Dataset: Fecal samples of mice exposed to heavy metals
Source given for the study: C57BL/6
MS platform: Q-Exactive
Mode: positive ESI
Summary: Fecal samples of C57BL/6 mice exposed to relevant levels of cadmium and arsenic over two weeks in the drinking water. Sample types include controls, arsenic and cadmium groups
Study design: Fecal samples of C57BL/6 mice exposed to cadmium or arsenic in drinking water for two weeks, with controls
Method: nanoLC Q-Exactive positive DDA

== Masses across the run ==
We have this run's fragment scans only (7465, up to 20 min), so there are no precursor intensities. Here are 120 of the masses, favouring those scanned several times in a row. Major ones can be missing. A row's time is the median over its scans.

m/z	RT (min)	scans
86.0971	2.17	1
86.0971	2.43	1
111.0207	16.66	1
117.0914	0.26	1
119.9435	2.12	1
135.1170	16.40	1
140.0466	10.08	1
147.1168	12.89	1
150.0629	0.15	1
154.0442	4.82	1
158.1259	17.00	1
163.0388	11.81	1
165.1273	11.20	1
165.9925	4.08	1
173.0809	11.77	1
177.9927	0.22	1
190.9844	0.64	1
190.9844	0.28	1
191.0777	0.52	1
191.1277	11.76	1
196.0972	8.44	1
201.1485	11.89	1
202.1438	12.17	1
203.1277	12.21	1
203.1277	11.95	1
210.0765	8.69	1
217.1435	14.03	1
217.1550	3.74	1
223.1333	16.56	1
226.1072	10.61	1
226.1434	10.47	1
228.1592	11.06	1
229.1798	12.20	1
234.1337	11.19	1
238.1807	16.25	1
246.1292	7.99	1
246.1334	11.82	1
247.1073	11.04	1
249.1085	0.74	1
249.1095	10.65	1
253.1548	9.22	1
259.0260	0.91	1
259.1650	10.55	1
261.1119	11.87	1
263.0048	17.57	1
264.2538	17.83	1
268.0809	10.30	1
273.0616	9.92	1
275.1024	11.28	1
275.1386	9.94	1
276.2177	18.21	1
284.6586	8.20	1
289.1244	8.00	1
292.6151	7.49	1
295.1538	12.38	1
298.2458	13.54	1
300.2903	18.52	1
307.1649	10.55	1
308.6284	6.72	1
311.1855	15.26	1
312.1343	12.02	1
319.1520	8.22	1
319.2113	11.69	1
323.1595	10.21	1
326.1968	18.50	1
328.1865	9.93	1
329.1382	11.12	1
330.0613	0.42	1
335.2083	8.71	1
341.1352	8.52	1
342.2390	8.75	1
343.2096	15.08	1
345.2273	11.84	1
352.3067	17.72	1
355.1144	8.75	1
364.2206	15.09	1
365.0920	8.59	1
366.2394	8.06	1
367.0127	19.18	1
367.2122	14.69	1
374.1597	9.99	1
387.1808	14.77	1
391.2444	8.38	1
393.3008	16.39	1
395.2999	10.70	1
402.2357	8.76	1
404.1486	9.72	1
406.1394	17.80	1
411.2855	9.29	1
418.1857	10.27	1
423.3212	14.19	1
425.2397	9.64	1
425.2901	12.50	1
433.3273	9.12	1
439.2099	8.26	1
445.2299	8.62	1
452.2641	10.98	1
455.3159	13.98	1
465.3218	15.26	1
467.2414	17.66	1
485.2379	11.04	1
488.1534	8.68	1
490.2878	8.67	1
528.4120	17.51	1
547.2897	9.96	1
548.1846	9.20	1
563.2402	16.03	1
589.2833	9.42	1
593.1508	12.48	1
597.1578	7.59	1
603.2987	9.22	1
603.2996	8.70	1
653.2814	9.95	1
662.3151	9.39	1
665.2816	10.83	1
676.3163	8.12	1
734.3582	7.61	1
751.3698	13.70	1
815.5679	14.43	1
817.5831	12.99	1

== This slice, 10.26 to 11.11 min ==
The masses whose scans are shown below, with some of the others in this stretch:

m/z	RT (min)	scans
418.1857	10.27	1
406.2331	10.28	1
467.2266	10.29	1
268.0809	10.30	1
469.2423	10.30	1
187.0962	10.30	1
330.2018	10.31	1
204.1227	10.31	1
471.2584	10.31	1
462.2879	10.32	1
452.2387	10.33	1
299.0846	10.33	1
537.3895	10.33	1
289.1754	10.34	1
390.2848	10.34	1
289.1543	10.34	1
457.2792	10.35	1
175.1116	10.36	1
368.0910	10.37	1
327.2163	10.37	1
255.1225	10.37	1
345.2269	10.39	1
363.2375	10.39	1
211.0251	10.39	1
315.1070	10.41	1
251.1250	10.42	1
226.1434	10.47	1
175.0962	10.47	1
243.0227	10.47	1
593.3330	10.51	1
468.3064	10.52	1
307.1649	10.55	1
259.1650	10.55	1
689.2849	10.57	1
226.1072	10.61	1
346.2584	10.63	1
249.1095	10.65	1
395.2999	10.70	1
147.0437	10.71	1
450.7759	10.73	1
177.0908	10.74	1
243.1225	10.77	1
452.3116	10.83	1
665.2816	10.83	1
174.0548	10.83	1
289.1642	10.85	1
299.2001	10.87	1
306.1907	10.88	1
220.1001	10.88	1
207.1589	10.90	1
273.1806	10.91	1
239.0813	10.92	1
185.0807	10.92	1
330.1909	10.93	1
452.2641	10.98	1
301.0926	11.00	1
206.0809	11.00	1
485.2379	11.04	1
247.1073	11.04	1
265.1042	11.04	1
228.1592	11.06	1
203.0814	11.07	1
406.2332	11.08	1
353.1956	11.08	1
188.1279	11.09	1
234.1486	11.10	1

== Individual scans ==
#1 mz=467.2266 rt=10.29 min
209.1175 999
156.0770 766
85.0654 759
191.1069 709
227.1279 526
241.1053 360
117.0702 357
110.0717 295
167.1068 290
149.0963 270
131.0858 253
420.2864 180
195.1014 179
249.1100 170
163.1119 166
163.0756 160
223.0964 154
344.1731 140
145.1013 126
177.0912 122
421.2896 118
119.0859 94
By mass alone: 156.0770 C6H10N3O2+, 145.1013 C11H13+, 131.0858 C10H11+, 119.0859 C9H11+, 117.0702 C9H9+, 85.0654 C5H9O+.

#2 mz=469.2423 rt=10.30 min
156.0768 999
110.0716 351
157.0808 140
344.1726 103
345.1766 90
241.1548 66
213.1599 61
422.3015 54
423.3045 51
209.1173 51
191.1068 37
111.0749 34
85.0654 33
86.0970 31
By mass alone: 156.0768 C6H10N3O2+, 110.0716 C5H8N3+. Possible markers: 110.0716 (histidine immonium).

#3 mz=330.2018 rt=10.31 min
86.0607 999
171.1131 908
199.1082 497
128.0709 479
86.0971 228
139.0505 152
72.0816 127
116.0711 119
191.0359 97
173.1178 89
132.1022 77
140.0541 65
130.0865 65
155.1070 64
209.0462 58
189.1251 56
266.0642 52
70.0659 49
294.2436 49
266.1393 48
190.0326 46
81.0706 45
Candidate ion formulas, none certain: C15H28N3O5+ 0.25. By mass alone: 139.0505 C6H7N2O2+, 116.0711 C5H10NO2+, 86.0971 C5H12N+, 86.0607 C4H8NO+, 72.0816 C4H10N+. Possible markers: 86.0971 (leucine or isoleucine immonium).

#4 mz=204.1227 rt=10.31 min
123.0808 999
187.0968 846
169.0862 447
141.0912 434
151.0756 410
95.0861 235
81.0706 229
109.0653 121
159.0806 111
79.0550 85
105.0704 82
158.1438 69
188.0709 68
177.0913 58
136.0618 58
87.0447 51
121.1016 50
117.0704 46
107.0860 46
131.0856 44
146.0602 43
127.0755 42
Ion formula C9H18NO4+; adduct and structure open. Estimated probability 1.00.
Peak formulas, by exact mass: 79.0550 = C6H7+; 81.0706 = C6H9+; 87.0447 = C4H7O2+; 95.0861 = C7H11+; 105.0704 = C8H9+; 107.0860 = C8H11+; 109.0653 = C7H9O+; 123.0808 = C8H11O+; 127.0755 = C7H11O2+ (C2H7NO2 lost); 141.0912 = C8H13O2+ (CH5NO2 lost); 151.0756 = C9H11O2+ (2 H2O + NH3 lost); 169.0862 = C9H13O3+ (H2O + NH3 lost); 187.0968 = C9H15O4+ (NH3 lost)

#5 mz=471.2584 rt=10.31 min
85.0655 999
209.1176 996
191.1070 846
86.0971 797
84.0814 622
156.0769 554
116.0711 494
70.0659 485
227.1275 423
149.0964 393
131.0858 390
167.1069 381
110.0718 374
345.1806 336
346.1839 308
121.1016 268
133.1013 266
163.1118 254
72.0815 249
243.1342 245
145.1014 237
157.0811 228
By mass alone: 156.0769 C6H10N3O2+, 145.1014 C11H13+, 133.1013 C10H13+, 131.0858 C10H11+, 121.1016 C9H13+, 116.0711 C5H10NO2+, 86.0971 C5H12N+, 85.0655 C5H9O+, 84.0814 C5H10N+, 72.0815 C4H10N+, 70.0659 C4H8N+. Possible markers: 86.0971 (leucine or isoleucine immonium), 84.0814 (lysine or pipecolate immonium), 70.0659 (proline immonium).

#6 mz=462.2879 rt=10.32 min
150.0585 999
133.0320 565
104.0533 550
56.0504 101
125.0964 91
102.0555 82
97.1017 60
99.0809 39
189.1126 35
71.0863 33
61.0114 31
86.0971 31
Tentative composition C23H44NO6S+. Estimated probability 0.72.
Peak formulas, by exact mass: 56.0504 = C3H6N+; 97.1017 = C7H13+; 102.0555 = C4H8NO2+; 104.0533 = C4H10NS+; 125.0964 = C8H13O+; 133.0320 = C5H9O2S+; 150.0585 = C5H12NO2S+

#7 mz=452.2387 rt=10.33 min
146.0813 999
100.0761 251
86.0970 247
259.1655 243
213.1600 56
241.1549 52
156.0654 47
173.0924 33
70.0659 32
C22H34N3O7+; most likely C22H33N3O7 as [M+H]+. No structure assigned. Estimated probability 0.90. Likely class: Carboxylic acids and derivatives.
Peak formulas, by exact mass: 86.0970 = C5H12N+; 100.0761 = C5H10NO+; 146.0813 = C6H12NO3+; 156.0654 = C7H10NO3+; 213.1600 = C11H21N2O2+; 241.1549 = C12H21N2O3+; 259.1655 = C12H23N2O4+

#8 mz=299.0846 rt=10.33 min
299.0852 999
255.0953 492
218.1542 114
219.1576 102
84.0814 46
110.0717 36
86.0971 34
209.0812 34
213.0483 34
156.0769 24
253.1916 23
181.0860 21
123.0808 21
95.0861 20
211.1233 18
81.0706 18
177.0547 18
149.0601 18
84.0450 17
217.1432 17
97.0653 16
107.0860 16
Candidate ion formulas, none certain: C16H15N2O2S+ 0.11; C10H16N2NaO7+ 0.11. Neutral losses: CO2 to 255.0953. By mass alone: 86.0971 C5H12N+, 84.0814 C5H10N+.

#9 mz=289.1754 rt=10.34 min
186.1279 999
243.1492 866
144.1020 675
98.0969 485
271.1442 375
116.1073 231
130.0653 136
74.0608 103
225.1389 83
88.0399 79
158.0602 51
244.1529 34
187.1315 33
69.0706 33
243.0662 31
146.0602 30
Tentative composition C13H25N2O5+. Another ion of the same compound would help confirm this. Much of the strong signal is not assigned to this ion.

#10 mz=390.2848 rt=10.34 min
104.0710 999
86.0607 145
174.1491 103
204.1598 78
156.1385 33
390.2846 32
Level 4: C20H39NO6 | [M+H]+.
Peak formulas, by exact mass: 86.0607 = C4H8NO+; 104.0710 = C4H10NO2+; 174.1491 = C9H20NO2+; 204.1598 = C10H22NO3+; 390.2846 = precursor

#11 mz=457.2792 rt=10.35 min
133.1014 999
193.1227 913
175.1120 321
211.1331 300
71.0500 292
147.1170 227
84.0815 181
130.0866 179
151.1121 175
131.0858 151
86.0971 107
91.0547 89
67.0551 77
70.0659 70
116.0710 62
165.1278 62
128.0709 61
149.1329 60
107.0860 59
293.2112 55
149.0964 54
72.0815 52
By mass alone: 149.1329 C11H17+, 147.1170 C11H15+, 133.1014 C10H13+, 131.0858 C10H11+, 116.0710 C5H10NO2+, 107.0860 C8H11+, 91.0547 C7H7+, 86.0971 C5H12N+, 84.0815 C5H10N+, 72.0815 C4H10N+, 71.0500 C4H7O+, 70.0659 C4H8N+, 67.0551 C5H7+. Possible markers: 84.0815 (lysine or pipecolate immonium).

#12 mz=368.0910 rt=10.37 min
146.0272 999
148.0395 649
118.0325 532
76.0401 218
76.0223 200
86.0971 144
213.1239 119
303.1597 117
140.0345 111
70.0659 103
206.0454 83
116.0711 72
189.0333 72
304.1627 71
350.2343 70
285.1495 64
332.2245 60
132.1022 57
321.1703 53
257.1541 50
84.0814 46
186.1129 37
Tentative composition C15H18N3O6S+. Estimated probability 0.72.
Peak formulas, by exact mass: 70.0659 = C4H8N+; 76.0223 = C2H6NS+; 76.0401 = C2H6NO2+; 84.0814 = C5H10N+; 86.0971 = C5H12N+; 116.0711 = C5H10NO2+; 118.0325 = C4H8NOS+; 140.0345 = C6H6NO3+; 146.0272 = C5H8NO2S+; 148.0395 = C8H6NO2+; 206.0454 = C10H8NO4+
Structure candidates for C15H17N3O6S [M+H]+, most likely first: CC(=O)NC(CSC(=O)c1ccccc1NC=O)C(=O)NCC(=O)O (in silico), p=12%; not listed, p=88%

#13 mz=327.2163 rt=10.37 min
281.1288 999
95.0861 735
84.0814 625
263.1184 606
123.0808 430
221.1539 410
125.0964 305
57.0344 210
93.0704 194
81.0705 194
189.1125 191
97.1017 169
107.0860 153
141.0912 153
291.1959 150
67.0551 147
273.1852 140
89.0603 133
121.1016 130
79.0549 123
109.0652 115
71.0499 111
Neutral losses: 2 H2O to 291.1959, 3 H2O to 273.1852. By mass alone: 121.1016 C9H13+, 107.0860 C8H11+, 97.1017 C7H13+, 95.0861 C7H11+, 93.0704 C7H9+, 89.0603 C4H9O2+, 84.0814 C5H10N+, 81.0705 C6H9+, 79.0549 C6H7+, 71.0499 C4H7O+, 67.0551 C5H7+, 57.0344 C3H5O+. Possible markers: 84.0814 (lysine or pipecolate immonium).

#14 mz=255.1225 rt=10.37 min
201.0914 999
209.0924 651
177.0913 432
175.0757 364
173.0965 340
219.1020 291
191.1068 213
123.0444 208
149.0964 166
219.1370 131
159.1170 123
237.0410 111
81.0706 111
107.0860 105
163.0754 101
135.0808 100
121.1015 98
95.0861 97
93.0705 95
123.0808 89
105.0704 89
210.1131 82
Neutral losses: 2 H2O to 219.1020, 3 H2O to 201.0914, CH2O2 + H2O to 191.1068. By mass alone: 121.1015 C9H13+, 107.0860 C8H11+, 105.0704 C8H9+, 95.0861 C7H11+, 93.0705 C7H9+, 81.0706 C6H9+.

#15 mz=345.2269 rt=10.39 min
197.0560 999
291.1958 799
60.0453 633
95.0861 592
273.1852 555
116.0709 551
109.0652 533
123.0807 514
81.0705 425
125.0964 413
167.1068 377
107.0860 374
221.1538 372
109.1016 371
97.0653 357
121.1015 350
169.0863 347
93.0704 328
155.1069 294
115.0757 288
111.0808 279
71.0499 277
Neutral losses: 3 H2O to 291.1958. By mass alone: 121.1015 C9H13+, 116.0709 C5H10NO2+, 109.1016 C8H13+, 107.0860 C8H11+, 97.0653 C6H9O+, 95.0861 C7H11+, 93.0704 C7H9+, 81.0705 C6H9+, 71.0499 C4H7O+, 60.0453 C2H6NO+.

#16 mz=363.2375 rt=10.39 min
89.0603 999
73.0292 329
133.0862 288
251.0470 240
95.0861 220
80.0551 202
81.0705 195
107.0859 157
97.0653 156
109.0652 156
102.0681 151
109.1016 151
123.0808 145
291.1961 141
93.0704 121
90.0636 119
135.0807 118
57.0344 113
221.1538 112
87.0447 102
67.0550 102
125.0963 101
Tentative composition C18H35O7+. Estimated probability 0.56.
Peak formulas, by exact mass: 57.0344 = C3H5O+; 67.0550 = C5H7+; 73.0292 = C3H5O2+; 81.0705 = C6H9+; 87.0447 = C4H7O2+; 89.0603 = C4H9O2+; 93.0704 = C7H9+; 95.0861 = C7H11+; 97.0653 = C6H9O+; 107.0859 = C8H11+; 109.0652 = C7H9O+; 109.1016 = C8H13+; 123.0808 = C8H11O+; 125.0963 = C8H13O+; 133.0862 = C6H13O3+; 135.0807 = C9H11O+; 291.1961 = C18H27O3+

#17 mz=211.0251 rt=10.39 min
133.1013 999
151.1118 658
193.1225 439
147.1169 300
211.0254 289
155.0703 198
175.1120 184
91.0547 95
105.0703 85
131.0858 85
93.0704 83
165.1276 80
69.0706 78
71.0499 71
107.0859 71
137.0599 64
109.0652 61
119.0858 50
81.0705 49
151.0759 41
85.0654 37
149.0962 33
Not annotated.

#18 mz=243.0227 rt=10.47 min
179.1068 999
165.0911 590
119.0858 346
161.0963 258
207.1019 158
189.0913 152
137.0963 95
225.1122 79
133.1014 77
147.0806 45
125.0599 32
No annotation.

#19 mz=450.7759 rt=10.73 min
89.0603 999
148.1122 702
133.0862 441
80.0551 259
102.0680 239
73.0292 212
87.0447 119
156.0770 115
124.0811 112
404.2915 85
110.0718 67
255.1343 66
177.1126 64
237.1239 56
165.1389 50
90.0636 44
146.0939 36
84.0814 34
By mass alone: 165.1389 C10H17N2+, 156.0770 C6H10N3O2+, 148.1122 C10H14N+, 89.0603 C4H9O2+, 87.0447 C4H7O2+, 73.0292 C3H5O2+. Possible markers: 89.0603 (polyethylene glycol unit).

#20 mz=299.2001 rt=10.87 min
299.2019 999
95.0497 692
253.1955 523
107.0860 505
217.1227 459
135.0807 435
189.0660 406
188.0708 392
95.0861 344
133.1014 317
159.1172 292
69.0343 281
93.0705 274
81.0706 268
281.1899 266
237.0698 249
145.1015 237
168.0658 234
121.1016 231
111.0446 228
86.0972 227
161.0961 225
Neutral losses: H2O to 281.1899, CH2O2 to 253.1955. By mass alone: 159.1172 C12H15+, 145.1015 C11H13+, 133.1014 C10H13+, 121.1016 C9H13+, 111.0446 C6H7O2+, 107.0860 C8H11+, 95.0861 C7H11+, 95.0497 C6H7O+, 93.0705 C7H9+, 86.0972 C5H12N+, 81.0706 C6H9+, 69.0343 C4H5O+. Possible markers: 86.0972 (leucine or isoleucine immonium).

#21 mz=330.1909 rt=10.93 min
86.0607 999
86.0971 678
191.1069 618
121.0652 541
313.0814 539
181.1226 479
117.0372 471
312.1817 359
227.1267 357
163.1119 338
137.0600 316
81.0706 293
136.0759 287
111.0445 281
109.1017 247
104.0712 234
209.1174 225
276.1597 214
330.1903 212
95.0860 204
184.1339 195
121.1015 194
C16H28NO6+; most likely C16H27NO6 as [M+H]+. No structure assigned. Estimated probability 0.90. Likely class: Carboxylic acids and derivatives.
Peak formulas, by exact mass: 81.0706 = C6H9+; 86.0607 = C4H8NO+; 86.0971 = C5H12N+; 95.0860 = C7H11+; 104.0712 = C4H10NO2+; 109.1017 = C8H13+; 111.0445 = C6H7O2+; 121.0652 = C8H9O+; 121.1015 = C9H13+; 136.0759 = C8H10NO+; 137.0600 = C8H9O2+; 163.1119 = C11H15O+; 181.1226 = C11H17O2+; 184.1339 = C10H18NO2+; 209.1174 = C12H17O3+; 276.1597 = C16H22NO3+ (3 H2O lost); 312.1817 = C16H26NO5+ (H2O lost); 330.1903 = precursor

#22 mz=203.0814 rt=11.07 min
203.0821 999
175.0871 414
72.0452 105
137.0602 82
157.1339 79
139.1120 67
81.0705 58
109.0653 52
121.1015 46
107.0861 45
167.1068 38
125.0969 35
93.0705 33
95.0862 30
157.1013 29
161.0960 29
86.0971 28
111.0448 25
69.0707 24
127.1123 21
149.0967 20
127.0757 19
C11H11N2O2+; most likely C11H10N2O2 as [M+H]+. No structure assigned. Estimated probability 0.76.
Peak formulas, by exact mass: 72.0452 = C3H6NO+; 93.0705 = C7H9+; 107.0861 = C8H11+ (C3N2O2 lost); 109.0653 = C7H9O+ (C4H2N2O lost); 111.0448 = C6H7O2+ (C5H4N2 lost); 137.0602 = C8H9O2+ (C3H2N2 lost); 175.0871 = C10H11N2O+ (CO lost); 203.0821 = precursor

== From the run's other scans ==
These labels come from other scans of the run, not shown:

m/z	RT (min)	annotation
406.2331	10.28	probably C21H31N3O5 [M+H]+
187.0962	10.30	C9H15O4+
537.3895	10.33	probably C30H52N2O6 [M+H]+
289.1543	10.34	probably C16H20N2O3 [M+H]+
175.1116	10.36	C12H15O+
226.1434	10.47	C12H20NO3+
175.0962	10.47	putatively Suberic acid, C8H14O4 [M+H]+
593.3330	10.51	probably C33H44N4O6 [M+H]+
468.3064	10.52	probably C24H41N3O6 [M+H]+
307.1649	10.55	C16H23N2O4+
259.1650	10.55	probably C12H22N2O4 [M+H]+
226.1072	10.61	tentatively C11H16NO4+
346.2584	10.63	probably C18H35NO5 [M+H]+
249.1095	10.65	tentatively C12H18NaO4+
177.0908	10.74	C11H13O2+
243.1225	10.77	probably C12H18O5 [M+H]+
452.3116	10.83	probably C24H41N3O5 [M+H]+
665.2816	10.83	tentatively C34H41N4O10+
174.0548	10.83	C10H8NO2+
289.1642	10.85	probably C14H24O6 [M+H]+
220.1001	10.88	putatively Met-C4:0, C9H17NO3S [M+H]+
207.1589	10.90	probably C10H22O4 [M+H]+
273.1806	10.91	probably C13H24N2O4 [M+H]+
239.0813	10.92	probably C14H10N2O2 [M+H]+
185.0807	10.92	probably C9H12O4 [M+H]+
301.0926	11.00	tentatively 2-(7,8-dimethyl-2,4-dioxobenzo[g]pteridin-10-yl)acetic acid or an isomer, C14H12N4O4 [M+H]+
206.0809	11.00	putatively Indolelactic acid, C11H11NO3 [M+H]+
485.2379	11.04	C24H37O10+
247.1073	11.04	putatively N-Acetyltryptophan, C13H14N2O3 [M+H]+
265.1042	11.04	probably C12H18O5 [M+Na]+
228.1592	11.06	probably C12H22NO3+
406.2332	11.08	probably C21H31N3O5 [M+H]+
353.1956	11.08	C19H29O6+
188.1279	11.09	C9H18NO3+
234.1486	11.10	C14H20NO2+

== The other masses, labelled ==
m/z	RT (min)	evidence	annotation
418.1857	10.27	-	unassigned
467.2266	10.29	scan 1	unassigned
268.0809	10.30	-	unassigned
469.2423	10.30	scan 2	unassigned
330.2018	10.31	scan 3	unassigned
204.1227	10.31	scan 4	C9H18NO4+
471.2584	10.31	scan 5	unassigned
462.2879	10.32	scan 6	tentatively C23H44NO6S+
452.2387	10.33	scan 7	probably C22H33N3O7 [M+H]+
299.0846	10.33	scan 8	unassigned
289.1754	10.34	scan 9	tentatively C13H25N2O5+ (the spectrum may be mixed)
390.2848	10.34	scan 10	probably C20H39NO6 [M+H]+
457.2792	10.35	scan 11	unassigned
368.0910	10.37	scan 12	tentatively C15H18N3O6S+
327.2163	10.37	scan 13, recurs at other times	unassigned (perhaps background, or a peak's tail)
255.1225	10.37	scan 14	unassigned
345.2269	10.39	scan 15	unassigned
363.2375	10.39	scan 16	tentatively C18H35O7+
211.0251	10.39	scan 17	unassigned
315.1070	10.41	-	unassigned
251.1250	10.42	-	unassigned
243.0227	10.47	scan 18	unassigned
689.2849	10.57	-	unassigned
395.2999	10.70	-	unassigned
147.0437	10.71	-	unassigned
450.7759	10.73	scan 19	unassigned
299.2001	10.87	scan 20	unassigned
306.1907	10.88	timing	probably [M+NH4]+ of the molecule that gives 289.1642 (C14H24O6)
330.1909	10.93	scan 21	probably C16H27NO6 [M+H]+
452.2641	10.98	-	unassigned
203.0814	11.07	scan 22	probably C11H10N2O2 [M+H]+

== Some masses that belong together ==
- At 10.85 min, 2 masses probably come from one molecule, C14H24O6: 289.1642 [M+H]+ and 306.1907 [M+NH4]+.